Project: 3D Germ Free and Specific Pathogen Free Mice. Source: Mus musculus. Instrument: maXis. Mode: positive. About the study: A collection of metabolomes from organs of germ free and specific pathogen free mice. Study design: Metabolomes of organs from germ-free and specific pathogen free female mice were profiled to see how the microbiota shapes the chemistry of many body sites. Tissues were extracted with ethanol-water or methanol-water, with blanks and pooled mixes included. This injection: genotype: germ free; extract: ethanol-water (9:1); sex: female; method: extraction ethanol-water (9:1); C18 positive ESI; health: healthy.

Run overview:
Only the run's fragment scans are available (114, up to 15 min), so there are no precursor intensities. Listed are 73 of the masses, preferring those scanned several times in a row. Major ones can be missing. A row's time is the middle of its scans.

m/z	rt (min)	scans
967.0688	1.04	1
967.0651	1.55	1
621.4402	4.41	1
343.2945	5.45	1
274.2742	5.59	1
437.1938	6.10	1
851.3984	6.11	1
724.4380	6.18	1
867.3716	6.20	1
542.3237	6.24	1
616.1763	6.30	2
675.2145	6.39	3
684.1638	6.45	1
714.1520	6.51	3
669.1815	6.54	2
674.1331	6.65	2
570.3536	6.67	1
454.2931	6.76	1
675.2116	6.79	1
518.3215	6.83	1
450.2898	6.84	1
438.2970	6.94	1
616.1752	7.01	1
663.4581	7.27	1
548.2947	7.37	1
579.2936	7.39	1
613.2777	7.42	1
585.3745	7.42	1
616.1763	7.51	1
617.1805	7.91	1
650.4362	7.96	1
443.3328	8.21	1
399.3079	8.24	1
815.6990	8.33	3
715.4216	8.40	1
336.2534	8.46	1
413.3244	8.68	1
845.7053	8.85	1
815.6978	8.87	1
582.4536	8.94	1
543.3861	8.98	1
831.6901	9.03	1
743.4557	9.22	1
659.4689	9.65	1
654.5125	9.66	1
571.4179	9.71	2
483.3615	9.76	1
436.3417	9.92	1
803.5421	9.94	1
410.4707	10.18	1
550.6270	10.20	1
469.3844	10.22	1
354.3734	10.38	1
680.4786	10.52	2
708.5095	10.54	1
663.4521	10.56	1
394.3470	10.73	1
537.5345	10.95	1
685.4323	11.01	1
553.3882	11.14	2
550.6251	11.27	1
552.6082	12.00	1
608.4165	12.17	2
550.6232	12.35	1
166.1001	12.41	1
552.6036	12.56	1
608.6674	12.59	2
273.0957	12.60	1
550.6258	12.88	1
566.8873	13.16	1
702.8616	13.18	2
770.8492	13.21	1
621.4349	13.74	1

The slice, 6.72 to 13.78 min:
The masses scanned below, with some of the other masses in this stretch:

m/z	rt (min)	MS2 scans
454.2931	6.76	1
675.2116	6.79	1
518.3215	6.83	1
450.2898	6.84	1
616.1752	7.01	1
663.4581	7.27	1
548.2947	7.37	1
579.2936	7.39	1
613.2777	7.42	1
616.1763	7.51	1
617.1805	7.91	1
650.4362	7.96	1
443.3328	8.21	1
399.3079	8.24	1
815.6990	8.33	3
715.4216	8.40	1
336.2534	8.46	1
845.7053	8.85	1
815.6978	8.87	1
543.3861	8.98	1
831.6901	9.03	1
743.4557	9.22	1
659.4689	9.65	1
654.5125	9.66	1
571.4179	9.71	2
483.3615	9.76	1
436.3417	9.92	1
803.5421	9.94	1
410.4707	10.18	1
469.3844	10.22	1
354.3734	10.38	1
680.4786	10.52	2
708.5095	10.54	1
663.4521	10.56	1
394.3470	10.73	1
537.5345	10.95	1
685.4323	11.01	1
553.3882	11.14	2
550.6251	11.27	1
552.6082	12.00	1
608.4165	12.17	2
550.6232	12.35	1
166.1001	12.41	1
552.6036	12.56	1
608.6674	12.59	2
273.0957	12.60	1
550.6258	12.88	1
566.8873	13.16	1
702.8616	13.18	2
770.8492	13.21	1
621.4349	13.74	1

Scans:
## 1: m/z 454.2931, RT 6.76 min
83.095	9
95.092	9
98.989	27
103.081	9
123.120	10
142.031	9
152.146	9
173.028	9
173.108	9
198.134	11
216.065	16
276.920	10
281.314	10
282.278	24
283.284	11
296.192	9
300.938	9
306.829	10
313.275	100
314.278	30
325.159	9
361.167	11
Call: [M+H]+ of LPE 16:0, C21H44NO7P (rule-based lipid annotation).
Peak formulas, by exact mass:
  313.275 C19H37O3+ (C2H8NO4P lost)
  282.278 C18H36NO+ (C3H9O6P lost)

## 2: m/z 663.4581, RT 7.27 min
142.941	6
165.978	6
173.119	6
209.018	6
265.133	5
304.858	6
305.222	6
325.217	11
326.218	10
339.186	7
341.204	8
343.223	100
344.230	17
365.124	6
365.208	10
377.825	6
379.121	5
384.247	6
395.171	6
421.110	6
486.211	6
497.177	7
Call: The ion is C40H64NaO6+. (p = 0.96).
Peak formulas, by exact mass:
  365.208 C22H30NaO3+
  344.230 C20H33NaO3+•
  343.223 C20H32NaO3+
  325.217 C22H29O2+

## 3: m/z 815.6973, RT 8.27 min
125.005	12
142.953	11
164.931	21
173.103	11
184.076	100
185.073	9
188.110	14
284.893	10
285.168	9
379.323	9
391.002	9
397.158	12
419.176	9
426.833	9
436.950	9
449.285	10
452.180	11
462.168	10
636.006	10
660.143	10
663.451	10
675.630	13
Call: Probably SM 42:1;O2, C47H95N2O6P, as [M+H]+.

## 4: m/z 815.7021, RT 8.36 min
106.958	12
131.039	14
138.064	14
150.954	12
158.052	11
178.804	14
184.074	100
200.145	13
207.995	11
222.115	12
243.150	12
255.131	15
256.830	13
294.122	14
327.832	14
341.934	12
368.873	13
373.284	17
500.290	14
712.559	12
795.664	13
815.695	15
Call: Lipid: SM 42:1;O2 (C47H95N2O6P, [M+H]+).
Peak formulas, by exact mass:
  815.695 C47H96N2O6P+ (precursor)
  373.284 C23H37N2O2+
  184.074 C5H15NO4P+

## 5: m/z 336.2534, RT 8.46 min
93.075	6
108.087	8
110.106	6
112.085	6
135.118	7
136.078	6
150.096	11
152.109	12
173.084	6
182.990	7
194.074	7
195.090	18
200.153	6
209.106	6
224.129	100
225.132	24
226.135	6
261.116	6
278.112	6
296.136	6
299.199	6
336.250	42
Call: The ion is C20H34NO3+. (p = 0.99).
Peak formulas, by exact mass:
  336.250 C20H34NO3+ (precursor)
  224.129 C12H18NO3+ (C8H16 lost)

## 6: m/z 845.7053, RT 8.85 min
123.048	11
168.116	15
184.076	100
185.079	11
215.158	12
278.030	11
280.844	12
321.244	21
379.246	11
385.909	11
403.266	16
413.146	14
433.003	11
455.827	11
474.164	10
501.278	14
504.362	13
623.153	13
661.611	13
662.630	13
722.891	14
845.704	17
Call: Ion formula probably C48H98N2O7P+. A better scan would help confirm this.

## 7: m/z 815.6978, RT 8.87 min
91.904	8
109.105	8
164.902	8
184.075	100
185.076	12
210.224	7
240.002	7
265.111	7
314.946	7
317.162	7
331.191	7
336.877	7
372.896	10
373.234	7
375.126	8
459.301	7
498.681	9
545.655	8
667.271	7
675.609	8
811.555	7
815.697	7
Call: SM 42:1;O2, C47H95N2O6P, [M+H]+; sphingomyelin by its class-specific fragments.
Peak formulas, by exact mass:
  815.697 C47H96N2O6P+ (precursor)
  675.609 C40H84O5P+ (C7H12N2O lost)
  317.162 C14H26N2O4P+

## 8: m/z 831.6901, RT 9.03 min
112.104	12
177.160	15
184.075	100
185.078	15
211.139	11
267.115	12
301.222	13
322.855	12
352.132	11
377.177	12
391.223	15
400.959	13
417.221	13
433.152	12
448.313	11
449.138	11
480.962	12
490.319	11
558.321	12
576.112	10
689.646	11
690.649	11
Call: Ion formula probably C47H96N2O7P+. A better scan would help confirm this.

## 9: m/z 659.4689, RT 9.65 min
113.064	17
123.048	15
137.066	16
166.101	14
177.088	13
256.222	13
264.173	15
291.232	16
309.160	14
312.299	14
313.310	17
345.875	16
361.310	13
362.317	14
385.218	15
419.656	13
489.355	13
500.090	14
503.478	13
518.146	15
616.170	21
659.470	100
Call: Ion formula probably C34H68NaO10+. This ion alone may not settle the call.

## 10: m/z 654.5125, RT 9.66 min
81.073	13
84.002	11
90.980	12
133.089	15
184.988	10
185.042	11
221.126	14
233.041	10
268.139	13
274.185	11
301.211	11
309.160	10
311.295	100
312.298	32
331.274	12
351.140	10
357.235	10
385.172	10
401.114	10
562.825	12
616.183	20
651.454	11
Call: Ion formula probably C34H72NO10+. A better scan would help confirm this.

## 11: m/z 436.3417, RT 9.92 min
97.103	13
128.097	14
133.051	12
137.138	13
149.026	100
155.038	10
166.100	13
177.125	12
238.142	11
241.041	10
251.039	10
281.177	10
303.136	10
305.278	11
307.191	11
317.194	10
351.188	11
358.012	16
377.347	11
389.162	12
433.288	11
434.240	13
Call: Ion formula probably C26H46NO4+.

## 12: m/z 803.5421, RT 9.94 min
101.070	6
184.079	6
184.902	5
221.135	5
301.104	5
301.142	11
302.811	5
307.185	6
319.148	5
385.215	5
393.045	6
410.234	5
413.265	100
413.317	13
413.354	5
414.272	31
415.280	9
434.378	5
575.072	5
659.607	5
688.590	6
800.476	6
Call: The ion is C48H76NaO8+. (p = 0.98). Class: Steroids and steroid derivatives.
Peak formulas, by exact mass:
  415.280 C24H40NaO4+
  413.265 C24H38NaO4+
  319.148 C25H19+
  301.104 C15H18NaO5+

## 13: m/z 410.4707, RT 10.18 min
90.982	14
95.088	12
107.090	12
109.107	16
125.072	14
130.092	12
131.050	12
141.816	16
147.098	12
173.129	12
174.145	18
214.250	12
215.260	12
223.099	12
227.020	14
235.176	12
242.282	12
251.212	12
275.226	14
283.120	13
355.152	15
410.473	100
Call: Ion formula probably C28H60N+. A better scan would help confirm this. Some main peaks are unassigned, so the spectrum may be mixed.

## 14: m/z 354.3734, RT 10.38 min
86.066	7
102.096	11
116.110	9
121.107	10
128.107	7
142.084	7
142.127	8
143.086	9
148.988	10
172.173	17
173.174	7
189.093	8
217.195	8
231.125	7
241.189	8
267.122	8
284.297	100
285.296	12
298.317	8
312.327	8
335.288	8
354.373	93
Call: Ion formula probably C23H48NO+.

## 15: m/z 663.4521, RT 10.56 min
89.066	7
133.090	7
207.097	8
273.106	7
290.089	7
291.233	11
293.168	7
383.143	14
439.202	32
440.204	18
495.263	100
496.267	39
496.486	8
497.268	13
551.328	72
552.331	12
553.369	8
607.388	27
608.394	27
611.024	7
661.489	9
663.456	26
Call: [M+H]+ of C42H63O4P, probably Tris(2,4-di-tert-butylphenyl)phosphate, CC(C)(C)c1ccc(OP(=O)(Oc2ccc(C(C)(C)C)cc2C(C)(C)C)Oc2ccc(C(C)(C)C)cc2C(C)(C)C)c(C(C)(C)C)c1. (p = 0.79). Class: Organic phosphoric acids and derivatives.
Peak formulas, by exact mass:
  663.456 C42H64O4P+ (precursor)
  607.388 C38H56O4P+ (C4H8 lost)
  551.328 C34H48O4P+ (C8H16 lost)
  495.263 C30H40O4P+ (C12H24 lost)
  439.202 C26H32O4P+
Ranked candidates for C42H63O4P [M+H]+:
  79% Tris(2,4-di-tert-butylphenyl)phosphate, CC(C)(C)c1ccc(OP(=O)(Oc2ccc(C(C)(C)C)cc2C(C)(C)C)Oc2ccc(C(C)(C)C)cc2C(C)(C)C)c(C(C)(C)C)c1
  21% none of these

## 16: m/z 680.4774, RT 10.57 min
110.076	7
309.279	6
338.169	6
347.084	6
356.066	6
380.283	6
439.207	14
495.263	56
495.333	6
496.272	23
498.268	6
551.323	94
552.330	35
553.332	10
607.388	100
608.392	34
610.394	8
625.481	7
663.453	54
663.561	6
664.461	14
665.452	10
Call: Elutes with scan 15, and together they fit one molecule, C42H63O4P, as [M+H]+ there and [M+NH4]+ here. [M+NH4]+ of C42H63O4P, probably Tris(2,4-di-tert-butylphenyl)phosphate, CC(C)(C)c1ccc(OP(=O)(Oc2ccc(C(C)(C)C)cc2C(C)(C)C)Oc2ccc(C(C)(C)C)cc2C(C)(C)C)c(C(C)(C)C)c1. (p = 0.72).
Peak formulas, by exact mass:
  664.461 C42H65O4P+•
  663.453 C42H64O4P+ (NH3 lost)
  607.388 C38H56O4P+ (C4H11N lost)
  496.272 C30H41O4P+•
  495.263 C30H40O4P+ (C12H27N lost)
Ranked candidates for C42H63O4P [M+NH4]+:
  72% Tris(2,4-di-tert-butylphenyl)phosphate, CC(C)(C)c1ccc(OP(=O)(Oc2ccc(C(C)(C)C)cc2C(C)(C)C)Oc2ccc(C(C)(C)C)cc2C(C)(C)C)c(C(C)(C)C)c1
  28% none of these

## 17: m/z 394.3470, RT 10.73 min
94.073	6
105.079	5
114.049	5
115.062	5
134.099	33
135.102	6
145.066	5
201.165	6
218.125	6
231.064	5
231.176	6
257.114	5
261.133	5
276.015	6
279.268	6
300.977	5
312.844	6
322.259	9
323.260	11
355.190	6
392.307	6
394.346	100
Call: The ion is C28H44N+. A better scan would help confirm this.

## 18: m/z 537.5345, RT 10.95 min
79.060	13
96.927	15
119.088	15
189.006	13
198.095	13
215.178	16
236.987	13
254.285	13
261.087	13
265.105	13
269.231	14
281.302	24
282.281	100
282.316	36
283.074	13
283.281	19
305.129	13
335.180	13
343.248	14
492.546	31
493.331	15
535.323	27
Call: Ion formula probably C34H69N2O2+. Some main peaks are unassigned, so the spectrum may be mixed.

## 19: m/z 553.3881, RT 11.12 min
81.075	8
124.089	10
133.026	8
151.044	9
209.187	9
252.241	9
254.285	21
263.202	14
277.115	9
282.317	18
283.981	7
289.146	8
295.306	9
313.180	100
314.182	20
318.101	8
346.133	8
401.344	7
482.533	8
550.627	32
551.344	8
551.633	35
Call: Ion formula probably C33H54NaO5+. A better scan would help confirm this.

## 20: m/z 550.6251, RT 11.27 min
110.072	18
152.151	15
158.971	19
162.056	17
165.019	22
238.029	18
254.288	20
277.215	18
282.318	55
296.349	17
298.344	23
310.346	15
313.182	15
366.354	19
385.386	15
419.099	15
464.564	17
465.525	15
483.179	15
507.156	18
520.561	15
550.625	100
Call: Ion formula probably C38H80N+. A better scan would help confirm this. Some main peaks are unassigned, so the spectrum may be mixed.

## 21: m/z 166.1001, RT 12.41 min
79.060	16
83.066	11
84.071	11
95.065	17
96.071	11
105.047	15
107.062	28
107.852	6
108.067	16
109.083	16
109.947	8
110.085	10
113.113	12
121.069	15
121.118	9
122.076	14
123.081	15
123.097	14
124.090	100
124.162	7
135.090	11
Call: Mass differences fit C2H2O to 124.090. Small ions: 123.081 C8H11O+.

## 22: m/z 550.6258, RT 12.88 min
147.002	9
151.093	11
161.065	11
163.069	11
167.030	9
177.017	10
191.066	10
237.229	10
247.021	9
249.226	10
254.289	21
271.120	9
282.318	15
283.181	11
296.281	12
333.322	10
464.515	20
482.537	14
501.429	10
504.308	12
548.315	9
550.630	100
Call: Ion formula probably C38H80N+. A better scan would help confirm this.

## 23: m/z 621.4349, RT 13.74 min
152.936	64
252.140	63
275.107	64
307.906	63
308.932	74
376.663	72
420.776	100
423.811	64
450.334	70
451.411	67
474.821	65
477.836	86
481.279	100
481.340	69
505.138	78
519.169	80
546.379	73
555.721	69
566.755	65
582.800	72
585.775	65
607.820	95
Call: Ion formula probably C36H61O8+. Some main peaks are unassigned, so the spectrum may be mixed.

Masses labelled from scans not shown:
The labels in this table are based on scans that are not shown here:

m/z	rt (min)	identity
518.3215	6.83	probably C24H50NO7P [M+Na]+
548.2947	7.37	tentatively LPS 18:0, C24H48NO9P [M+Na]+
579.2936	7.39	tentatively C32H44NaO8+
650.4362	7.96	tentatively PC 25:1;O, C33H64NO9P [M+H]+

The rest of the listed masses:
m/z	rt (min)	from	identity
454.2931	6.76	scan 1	LPE 16:0, C21H44NO7P [M+H]+
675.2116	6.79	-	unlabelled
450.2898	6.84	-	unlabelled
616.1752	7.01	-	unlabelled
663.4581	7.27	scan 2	C40H64NaO6+
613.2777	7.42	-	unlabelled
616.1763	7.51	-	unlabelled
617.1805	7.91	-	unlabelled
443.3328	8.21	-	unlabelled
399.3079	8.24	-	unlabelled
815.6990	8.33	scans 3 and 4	likely SM 42:1;O2, C47H95N2O6P [M+H]+
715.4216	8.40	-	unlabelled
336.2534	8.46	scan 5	C20H34NO3+
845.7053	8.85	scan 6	tentatively C48H98N2O7P+
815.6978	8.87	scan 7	SM 42:1;O2, C47H95N2O6P [M+H]+
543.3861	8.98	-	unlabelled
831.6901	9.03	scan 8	tentatively C47H96N2O7P+
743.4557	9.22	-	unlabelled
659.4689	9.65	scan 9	tentatively C34H68NaO10+
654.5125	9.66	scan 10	tentatively C34H72NO10+
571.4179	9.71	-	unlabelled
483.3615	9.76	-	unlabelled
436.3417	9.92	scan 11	tentatively C26H46NO4+
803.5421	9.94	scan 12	C48H76NaO8+
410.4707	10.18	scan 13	tentatively C28H60N+ (the spectrum may be mixed)
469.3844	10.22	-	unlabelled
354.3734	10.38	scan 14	tentatively C23H48NO+
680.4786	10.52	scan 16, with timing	probably [M+NH4]+ of the molecule that gives 663.4521 (likely Tris(2,4-di-tert-butylphenyl)phosphate), usually a lab contaminant
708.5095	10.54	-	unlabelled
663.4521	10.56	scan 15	likely Tris(2,4-di-tert-butylphenyl)phosphate, C42H63O4P [M+H]+, usually a lab contaminant
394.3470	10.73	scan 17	probably C28H44N+
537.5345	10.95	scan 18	tentatively C34H69N2O2+ (the spectrum may be mixed)
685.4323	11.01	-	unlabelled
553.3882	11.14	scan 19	tentatively C33H54NaO5+
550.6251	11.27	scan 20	tentatively C38H80N+ (the spectrum may be mixed)
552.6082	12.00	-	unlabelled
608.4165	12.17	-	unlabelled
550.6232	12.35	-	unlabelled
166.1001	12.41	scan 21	unlabelled
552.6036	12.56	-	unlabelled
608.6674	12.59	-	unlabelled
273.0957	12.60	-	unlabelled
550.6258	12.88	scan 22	tentatively C38H80N+
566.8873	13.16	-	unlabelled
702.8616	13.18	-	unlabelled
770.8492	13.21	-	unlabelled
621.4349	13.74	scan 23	tentatively C36H61O8+ (the spectrum may be mixed)

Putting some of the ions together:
- At 10.56 min, 2 masses probably come from one molecule, likely Tris(2,4-di-tert-butylphenyl)phosphate (C42H63O4P), usually a lab contaminant: 663.4521 [M+H]+ and 680.4786 [M+NH4]+.